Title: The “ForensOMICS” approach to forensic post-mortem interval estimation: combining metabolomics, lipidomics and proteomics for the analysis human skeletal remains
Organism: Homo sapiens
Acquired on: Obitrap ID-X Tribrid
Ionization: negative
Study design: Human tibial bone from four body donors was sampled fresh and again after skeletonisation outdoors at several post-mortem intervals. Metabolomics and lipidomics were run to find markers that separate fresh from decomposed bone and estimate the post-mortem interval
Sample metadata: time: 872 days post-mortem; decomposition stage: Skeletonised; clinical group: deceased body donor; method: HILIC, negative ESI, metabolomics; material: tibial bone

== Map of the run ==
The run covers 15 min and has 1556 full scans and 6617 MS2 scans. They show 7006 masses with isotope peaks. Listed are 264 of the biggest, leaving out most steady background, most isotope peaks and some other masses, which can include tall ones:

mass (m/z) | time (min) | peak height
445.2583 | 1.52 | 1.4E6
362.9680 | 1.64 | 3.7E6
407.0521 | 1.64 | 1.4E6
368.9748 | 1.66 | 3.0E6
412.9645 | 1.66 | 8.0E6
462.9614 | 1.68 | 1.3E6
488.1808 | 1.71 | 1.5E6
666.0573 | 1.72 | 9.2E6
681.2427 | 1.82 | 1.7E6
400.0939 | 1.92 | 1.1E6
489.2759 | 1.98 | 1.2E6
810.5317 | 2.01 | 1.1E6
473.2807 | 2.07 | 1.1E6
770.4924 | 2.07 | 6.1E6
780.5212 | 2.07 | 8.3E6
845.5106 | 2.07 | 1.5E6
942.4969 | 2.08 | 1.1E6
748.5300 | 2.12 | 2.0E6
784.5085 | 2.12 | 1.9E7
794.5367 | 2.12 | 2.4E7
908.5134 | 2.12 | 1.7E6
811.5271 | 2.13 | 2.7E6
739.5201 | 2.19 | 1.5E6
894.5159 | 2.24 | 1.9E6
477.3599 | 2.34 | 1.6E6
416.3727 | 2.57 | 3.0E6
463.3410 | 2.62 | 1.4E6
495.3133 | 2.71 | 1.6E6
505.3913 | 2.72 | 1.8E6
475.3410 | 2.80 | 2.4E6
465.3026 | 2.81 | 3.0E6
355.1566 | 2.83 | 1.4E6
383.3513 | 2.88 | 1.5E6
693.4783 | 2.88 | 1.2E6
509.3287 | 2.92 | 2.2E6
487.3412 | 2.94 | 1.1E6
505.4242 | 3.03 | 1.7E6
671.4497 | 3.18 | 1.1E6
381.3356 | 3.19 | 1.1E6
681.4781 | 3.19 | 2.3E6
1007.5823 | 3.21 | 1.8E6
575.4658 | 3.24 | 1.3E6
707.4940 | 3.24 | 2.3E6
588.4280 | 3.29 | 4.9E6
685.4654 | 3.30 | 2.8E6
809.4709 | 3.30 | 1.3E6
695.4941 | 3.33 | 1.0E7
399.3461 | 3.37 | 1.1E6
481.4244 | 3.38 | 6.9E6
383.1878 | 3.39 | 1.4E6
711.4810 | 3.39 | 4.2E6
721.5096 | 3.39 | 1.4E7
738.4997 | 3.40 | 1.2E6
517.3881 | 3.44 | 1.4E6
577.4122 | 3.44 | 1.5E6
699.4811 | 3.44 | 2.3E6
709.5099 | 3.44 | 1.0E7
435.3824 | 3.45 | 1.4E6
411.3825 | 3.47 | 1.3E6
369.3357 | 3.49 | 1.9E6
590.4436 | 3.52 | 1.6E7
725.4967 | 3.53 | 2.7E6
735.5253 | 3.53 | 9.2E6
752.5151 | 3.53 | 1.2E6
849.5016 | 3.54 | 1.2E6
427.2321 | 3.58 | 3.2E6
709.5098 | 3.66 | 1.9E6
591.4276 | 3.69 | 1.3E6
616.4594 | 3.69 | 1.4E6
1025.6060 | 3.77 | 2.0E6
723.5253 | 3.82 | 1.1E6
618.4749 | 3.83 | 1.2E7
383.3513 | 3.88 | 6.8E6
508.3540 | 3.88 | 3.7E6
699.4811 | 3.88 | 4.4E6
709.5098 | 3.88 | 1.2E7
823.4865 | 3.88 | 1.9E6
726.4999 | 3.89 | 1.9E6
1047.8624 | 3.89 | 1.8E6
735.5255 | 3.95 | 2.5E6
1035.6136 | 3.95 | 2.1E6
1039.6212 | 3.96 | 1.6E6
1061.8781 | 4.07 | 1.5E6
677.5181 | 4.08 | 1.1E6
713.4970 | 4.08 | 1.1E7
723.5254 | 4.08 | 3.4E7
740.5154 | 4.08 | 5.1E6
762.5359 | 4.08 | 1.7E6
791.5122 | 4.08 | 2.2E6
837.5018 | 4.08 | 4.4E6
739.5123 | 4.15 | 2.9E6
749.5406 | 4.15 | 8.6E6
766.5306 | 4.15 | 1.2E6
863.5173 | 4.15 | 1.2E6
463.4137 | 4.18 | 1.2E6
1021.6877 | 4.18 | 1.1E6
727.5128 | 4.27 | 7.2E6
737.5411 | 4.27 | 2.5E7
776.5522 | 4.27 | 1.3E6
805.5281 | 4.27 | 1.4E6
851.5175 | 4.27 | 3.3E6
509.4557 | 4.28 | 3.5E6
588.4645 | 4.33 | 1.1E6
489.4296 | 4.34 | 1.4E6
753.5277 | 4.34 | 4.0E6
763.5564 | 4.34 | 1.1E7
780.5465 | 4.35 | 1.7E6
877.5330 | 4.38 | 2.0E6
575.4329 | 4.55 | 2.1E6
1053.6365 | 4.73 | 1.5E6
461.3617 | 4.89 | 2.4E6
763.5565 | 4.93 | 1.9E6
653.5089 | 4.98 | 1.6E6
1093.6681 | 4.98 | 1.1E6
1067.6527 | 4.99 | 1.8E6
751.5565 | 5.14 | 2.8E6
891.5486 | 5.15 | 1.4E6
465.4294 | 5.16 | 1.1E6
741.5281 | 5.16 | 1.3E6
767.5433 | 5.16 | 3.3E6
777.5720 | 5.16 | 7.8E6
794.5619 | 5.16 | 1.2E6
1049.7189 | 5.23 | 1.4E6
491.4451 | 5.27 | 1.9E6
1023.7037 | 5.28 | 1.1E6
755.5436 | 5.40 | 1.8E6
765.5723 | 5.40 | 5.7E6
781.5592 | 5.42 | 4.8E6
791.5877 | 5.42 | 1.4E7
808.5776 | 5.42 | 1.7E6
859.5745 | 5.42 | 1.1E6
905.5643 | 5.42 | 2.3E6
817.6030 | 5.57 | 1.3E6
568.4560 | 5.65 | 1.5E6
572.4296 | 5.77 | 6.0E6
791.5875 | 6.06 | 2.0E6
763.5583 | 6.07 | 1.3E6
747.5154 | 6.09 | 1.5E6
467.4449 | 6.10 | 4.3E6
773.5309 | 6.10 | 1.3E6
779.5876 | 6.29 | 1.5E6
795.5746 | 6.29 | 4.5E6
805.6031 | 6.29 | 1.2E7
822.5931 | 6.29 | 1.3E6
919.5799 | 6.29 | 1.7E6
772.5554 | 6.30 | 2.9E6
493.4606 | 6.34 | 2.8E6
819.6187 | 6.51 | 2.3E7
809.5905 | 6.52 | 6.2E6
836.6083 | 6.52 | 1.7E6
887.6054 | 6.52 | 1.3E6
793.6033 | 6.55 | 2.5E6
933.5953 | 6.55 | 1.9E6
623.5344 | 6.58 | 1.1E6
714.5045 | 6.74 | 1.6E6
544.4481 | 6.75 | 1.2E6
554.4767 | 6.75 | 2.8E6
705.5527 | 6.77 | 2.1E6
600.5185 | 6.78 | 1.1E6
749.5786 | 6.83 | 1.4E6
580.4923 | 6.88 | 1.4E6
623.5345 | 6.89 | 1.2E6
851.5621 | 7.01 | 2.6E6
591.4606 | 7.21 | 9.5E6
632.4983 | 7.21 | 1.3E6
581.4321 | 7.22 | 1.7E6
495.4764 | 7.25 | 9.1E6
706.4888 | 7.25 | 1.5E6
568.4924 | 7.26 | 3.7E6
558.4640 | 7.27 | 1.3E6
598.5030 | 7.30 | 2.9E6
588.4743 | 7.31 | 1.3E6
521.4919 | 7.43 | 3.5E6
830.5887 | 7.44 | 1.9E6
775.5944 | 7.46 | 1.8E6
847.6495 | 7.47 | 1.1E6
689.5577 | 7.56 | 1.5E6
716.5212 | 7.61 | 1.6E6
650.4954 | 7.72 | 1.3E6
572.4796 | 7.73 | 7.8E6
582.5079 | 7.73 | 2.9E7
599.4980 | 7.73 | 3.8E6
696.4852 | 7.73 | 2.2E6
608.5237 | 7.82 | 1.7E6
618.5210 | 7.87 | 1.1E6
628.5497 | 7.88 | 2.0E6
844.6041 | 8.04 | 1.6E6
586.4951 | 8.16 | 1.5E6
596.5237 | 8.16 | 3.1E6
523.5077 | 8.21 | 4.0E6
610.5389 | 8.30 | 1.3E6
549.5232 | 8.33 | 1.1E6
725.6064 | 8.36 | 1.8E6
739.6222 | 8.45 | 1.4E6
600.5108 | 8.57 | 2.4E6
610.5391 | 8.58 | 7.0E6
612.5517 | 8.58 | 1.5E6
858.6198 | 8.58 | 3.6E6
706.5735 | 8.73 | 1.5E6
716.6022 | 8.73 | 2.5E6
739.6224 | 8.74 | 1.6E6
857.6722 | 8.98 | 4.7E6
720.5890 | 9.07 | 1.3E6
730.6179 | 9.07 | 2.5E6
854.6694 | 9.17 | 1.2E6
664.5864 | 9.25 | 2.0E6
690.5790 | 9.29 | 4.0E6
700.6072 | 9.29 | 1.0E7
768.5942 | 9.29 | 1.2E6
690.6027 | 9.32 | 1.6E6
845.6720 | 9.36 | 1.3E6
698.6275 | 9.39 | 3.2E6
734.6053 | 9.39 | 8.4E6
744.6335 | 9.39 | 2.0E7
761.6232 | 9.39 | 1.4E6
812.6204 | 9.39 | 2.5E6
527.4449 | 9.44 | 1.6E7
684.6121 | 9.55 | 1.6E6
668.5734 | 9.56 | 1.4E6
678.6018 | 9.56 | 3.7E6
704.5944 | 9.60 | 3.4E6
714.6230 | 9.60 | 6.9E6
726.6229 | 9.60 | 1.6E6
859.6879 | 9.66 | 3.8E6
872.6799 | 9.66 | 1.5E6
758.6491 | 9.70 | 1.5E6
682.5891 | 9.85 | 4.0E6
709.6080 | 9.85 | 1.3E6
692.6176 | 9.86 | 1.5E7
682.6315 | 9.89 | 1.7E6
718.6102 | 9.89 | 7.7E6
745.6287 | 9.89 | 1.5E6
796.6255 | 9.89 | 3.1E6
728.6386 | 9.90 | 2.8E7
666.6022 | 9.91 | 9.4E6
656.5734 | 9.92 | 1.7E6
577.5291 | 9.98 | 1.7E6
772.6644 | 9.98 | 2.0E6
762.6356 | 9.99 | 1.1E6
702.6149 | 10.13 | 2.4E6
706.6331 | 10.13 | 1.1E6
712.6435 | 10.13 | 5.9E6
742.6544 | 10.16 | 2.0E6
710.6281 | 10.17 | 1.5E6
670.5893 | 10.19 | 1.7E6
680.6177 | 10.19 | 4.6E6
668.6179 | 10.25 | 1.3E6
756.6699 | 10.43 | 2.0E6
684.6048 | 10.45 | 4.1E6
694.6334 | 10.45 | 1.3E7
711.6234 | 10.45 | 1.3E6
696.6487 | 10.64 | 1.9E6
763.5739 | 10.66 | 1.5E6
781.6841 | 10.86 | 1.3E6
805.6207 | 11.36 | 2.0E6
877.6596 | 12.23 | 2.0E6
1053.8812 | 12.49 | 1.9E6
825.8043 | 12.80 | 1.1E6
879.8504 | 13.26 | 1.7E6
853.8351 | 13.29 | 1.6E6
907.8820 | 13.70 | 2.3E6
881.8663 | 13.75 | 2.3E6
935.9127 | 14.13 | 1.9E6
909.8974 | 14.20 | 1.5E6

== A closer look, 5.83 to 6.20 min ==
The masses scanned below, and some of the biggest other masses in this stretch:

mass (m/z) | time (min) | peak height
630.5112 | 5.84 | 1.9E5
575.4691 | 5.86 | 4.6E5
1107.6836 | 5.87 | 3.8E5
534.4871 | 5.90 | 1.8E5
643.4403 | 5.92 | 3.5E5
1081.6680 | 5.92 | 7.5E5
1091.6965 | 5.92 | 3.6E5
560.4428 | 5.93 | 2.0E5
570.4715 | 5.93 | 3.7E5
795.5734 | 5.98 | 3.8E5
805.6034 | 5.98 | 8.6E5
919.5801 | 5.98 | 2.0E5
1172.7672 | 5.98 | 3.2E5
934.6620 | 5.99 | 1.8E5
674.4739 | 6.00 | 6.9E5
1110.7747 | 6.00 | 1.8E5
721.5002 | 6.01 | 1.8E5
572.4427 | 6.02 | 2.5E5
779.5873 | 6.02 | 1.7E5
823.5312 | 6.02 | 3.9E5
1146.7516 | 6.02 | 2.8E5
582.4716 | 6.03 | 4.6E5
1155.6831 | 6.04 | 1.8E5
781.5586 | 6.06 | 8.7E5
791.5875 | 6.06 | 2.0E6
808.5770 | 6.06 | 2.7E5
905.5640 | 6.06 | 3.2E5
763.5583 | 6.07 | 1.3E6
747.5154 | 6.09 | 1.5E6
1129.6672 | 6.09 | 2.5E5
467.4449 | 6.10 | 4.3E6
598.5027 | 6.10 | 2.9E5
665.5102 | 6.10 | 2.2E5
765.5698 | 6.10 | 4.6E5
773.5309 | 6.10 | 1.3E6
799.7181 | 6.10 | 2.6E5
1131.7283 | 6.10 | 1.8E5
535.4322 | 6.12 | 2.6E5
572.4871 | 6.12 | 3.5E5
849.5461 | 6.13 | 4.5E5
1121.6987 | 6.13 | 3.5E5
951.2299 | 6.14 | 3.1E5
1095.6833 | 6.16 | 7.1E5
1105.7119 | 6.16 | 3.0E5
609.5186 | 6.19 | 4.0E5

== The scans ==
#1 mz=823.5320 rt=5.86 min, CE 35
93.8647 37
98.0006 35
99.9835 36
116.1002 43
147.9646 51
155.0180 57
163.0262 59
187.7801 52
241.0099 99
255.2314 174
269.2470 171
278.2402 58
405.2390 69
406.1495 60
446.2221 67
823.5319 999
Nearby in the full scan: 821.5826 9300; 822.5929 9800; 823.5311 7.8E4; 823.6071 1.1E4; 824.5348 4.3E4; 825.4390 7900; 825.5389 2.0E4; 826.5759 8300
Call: Level 3: PI 16:0_17:0 | C42H81O13P | [M-H]-.
Annotated peaks: 823.5319 C42H80O13P- (precursor); 405.2390 C20H38O6P-; 269.2470 C17H33O2-; 255.2314 C16H31O2-; 241.0099 C6H10O8P-; 98.0006 C4H2O3-•

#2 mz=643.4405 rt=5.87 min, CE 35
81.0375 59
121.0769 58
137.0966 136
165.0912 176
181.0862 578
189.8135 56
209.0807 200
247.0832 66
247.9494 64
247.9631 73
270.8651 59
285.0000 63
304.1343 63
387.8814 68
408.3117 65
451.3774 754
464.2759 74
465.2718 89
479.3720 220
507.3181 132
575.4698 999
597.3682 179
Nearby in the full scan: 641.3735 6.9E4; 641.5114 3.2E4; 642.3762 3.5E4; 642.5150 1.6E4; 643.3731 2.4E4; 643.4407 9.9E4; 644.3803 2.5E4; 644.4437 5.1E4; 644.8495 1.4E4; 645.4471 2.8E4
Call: No annotation.

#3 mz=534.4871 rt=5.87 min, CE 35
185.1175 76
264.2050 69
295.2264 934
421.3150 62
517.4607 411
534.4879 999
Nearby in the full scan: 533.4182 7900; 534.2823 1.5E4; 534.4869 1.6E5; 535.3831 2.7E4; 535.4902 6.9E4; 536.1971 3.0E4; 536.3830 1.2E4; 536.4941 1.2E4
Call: Best ion formula, uncertain: C34H64NO3-.
Annotated peaks: 534.4879 C34H64NO3- (precursor); 517.4607 C34H61O3- loss of NH3; 295.2264 C18H31O3-; 185.1175 C10H17O3-

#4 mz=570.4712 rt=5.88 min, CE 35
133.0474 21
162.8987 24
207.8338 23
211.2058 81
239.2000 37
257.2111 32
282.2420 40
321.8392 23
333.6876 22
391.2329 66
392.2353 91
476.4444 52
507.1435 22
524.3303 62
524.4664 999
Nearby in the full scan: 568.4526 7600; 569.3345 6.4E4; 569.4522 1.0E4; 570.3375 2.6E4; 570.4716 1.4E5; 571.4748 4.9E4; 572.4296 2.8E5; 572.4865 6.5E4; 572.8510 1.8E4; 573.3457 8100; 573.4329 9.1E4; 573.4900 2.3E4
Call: Best ion formula, uncertain: C33H64NO6-.
Annotated peaks: 524.4664 C32H62NO4- loss of CH2O2; 476.4444 C31H58NO2- loss of C2H6O4; 211.2058 C14H27O-

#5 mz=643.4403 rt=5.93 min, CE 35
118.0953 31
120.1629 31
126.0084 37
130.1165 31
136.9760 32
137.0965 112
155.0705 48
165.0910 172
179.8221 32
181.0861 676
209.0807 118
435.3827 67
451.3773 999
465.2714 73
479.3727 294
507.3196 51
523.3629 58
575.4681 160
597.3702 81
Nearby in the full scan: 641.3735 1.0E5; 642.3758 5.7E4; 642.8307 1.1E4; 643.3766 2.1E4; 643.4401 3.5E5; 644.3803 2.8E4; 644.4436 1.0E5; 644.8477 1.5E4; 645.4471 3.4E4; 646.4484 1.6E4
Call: Best ion formula, uncertain: C35H63O10-.
Annotated peaks: 479.3727 C29H51O5-; 451.3773 C28H51O4-; 435.3827 C28H51O3-; 209.0807 C11H13O4-; 181.0861 C10H13O3-; 165.0910 C10H13O2-; 155.0705 C8H11O3-; 137.0965 C9H13O-

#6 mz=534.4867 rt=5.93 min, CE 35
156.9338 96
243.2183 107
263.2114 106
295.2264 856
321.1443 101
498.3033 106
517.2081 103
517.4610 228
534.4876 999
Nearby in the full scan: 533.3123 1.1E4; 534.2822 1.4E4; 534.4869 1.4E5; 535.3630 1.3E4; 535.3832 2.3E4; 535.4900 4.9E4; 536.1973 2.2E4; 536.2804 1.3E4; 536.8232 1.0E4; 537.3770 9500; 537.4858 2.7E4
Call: Best ion formula, uncertain: C34H64NO3-. This scan alone may not settle the call.
Annotated peaks: 534.4876 C34H64NO3- (precursor); 517.4610 C34H61O3- loss of NH3; 295.2264 C18H31O3-

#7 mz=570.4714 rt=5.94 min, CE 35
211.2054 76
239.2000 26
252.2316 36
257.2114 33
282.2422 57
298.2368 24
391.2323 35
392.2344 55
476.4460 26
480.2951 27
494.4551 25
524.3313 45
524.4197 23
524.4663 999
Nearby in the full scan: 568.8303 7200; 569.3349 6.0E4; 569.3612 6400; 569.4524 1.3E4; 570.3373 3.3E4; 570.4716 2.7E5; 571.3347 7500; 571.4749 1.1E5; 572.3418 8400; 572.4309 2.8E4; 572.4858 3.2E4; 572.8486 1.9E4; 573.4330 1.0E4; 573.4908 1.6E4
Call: Best ion formula, uncertain: C33H64NO6-.
Annotated peaks: 524.4663 C32H62NO4- loss of CH2O2; 282.2422 C17H32NO2-; 211.2054 C14H27O-

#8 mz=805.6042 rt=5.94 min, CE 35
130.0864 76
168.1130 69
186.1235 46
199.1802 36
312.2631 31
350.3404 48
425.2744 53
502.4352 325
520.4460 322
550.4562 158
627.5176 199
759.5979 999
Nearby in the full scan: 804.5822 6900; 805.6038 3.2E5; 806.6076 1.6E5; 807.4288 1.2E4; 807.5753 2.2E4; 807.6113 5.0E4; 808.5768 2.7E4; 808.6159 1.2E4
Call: Precursor loses CH2O2 to 759.5979.

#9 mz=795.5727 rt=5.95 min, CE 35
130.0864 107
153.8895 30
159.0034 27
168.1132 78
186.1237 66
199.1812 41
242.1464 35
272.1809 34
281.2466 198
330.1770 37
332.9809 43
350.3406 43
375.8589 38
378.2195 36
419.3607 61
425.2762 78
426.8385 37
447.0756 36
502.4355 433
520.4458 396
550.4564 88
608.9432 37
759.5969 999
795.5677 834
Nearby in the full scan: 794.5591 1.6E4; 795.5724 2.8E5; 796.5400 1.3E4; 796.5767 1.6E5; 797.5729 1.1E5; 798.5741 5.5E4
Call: Unknown.

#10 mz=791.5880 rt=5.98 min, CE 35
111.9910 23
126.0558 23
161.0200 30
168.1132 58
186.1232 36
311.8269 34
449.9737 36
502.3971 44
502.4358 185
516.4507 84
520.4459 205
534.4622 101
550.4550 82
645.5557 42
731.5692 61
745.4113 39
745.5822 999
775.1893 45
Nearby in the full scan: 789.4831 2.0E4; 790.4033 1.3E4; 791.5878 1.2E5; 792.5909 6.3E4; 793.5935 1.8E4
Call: Precursor loses CH2O2 to 745.5822.

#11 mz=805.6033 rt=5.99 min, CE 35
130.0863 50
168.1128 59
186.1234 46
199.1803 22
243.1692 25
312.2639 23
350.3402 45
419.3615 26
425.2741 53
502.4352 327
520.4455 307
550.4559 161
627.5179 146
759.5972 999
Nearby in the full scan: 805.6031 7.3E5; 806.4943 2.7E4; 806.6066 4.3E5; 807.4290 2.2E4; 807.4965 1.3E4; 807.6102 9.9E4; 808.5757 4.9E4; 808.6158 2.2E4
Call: Precursor loses CH2O2 to 759.5972.

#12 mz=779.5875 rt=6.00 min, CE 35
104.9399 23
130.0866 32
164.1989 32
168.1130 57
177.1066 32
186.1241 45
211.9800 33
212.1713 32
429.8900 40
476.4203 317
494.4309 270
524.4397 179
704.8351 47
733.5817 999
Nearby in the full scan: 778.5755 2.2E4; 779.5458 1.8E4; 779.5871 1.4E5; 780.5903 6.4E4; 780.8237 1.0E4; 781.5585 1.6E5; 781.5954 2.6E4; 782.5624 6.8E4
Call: Precursor loses CH2O2 to 733.5817.

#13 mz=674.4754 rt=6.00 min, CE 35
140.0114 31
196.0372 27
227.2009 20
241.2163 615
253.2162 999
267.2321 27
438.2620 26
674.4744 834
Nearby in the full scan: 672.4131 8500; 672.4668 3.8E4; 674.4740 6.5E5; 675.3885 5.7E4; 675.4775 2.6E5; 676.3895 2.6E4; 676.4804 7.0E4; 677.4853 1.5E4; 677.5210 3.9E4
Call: phosphatidylethanolamine; PE 15:0_16:1; C36H70NO8P; [M-H]-.
Annotated peaks: 674.4744 C36H69NO8P- (precursor); 253.2162 C16H29O2-; 241.2163 C15H29O2-

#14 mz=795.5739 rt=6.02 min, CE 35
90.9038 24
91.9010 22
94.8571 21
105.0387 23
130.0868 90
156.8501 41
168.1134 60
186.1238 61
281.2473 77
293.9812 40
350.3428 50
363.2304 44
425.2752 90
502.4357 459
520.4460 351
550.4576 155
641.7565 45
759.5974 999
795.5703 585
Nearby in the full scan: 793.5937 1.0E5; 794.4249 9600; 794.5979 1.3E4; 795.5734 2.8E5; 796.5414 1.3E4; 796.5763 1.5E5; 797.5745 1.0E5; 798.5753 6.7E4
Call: Precursor loses HCl to 759.5974.

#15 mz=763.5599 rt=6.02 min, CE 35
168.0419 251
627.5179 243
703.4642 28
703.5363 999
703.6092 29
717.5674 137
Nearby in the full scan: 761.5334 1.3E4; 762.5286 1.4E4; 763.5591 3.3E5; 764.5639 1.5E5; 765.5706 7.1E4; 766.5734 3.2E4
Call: Best ion formula, uncertain: C40H80N2O9P-. This scan alone may not settle the call.
Annotated peaks: 703.5363 C38H76N2O7P- loss of C2H4O2; 168.0419 C4H11NO4P-

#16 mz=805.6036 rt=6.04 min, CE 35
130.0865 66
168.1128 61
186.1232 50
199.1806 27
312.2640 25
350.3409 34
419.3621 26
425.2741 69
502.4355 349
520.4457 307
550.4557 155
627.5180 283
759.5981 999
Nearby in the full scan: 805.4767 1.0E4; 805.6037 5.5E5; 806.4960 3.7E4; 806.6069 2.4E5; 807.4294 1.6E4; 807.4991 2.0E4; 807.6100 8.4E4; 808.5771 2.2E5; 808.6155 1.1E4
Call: Precursor loses CH2O2 to 759.5981.

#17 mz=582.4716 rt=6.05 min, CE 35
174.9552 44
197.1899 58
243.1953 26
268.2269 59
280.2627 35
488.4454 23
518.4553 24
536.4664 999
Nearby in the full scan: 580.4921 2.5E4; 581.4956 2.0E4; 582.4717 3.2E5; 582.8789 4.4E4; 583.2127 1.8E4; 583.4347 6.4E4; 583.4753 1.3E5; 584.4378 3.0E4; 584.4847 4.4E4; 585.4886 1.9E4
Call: Ion formula C34H64NO6-; adduct and structure open.
Annotated peaks: 536.4664 C33H62NO4- loss of CH2O2; 268.2269 C16H30NO2-; 197.1899 C13H25O-

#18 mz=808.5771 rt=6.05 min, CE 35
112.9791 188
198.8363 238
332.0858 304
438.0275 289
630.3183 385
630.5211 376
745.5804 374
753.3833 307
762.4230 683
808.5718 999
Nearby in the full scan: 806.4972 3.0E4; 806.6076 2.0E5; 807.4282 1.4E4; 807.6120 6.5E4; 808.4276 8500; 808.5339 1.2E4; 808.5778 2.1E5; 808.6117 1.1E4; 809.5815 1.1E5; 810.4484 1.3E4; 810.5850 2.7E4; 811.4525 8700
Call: Best ion formula, uncertain: C42H82NO13-. This ion alone may not settle the call.

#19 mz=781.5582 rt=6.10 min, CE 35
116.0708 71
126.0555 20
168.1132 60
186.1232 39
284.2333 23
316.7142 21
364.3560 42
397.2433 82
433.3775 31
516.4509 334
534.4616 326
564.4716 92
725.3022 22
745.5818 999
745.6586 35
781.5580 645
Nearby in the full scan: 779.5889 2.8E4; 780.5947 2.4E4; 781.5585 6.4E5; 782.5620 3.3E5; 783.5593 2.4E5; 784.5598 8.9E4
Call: Precursor loses HCl to 745.5818.

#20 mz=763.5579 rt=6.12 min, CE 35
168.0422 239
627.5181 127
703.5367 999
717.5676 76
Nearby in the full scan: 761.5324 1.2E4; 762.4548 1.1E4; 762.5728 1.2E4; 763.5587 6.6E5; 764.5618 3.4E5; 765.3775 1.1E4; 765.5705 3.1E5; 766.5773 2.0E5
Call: Best ion formula, uncertain: C40H80N2O9P-. This scan alone may not settle the call.
Annotated peaks: 703.5367 C38H76N2O7P- loss of C2H4O2; 168.0422 C4H11NO4P-

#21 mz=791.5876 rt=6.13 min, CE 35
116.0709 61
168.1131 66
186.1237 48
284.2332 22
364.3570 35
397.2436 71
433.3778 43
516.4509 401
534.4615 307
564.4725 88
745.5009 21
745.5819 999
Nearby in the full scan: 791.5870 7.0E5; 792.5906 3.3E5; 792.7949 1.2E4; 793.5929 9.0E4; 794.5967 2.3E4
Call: Precursor loses CH2O2 to 745.5819.

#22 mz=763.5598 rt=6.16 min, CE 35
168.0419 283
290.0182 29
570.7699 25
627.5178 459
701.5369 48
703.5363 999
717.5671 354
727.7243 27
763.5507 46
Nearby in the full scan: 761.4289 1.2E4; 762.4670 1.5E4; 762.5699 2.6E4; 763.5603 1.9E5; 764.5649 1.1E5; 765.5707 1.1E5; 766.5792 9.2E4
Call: Best ion formula, uncertain: C40H80N2O9P-. This scan alone may not settle the call.
Annotated peaks: 763.5507 C40H80N2O9P- (precursor); 703.5363 C38H76N2O7P- loss of C2H4O2; 168.0419 C4H11NO4P-

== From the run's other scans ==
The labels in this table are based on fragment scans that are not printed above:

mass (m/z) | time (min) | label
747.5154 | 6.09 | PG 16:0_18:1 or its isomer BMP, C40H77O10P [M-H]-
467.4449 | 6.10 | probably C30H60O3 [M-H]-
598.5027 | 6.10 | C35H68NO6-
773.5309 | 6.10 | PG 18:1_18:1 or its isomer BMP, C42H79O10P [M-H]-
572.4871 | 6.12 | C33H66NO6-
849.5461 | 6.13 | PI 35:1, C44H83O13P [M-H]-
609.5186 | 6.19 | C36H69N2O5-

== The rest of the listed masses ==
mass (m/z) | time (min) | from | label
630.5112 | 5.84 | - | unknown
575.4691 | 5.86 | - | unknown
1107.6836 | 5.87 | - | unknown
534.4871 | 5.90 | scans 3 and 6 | tentatively C34H64NO3-
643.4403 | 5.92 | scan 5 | tentatively C35H63O10-
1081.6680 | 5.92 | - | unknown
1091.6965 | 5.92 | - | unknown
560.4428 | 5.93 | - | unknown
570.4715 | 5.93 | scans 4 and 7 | tentatively C33H64NO6-
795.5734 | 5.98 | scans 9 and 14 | unknown
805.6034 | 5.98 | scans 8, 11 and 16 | unknown
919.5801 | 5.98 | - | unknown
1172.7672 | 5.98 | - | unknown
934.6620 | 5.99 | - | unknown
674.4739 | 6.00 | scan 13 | PE 15:0_16:1, C36H70NO8P [M-H]-
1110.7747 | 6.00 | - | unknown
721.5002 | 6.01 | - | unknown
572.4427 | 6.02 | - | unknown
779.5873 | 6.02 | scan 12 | unknown
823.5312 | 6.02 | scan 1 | PI 16:0_17:0, C42H81O13P [M-H]-
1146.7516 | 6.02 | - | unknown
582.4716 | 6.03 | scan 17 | C34H64NO6-
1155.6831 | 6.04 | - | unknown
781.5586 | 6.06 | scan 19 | unknown
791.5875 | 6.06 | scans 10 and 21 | unknown
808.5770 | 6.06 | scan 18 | tentatively C42H82NO13-
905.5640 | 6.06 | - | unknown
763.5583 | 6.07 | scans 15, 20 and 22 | tentatively C40H80N2O9P-
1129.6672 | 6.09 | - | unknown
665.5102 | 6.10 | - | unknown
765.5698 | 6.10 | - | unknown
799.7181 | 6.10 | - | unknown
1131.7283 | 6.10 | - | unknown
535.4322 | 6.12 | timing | probably [M-H+HCOONa]- of the molecule that gives 467.4449 (C30H60O3)
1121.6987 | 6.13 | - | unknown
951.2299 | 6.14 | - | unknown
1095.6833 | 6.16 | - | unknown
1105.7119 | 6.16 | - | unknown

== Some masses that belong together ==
- At 6.10 min, 2 masses probably come from one molecule, C30H60O3: 467.4449 [M-H]- and 535.4322 [M-H+HCOONa]-.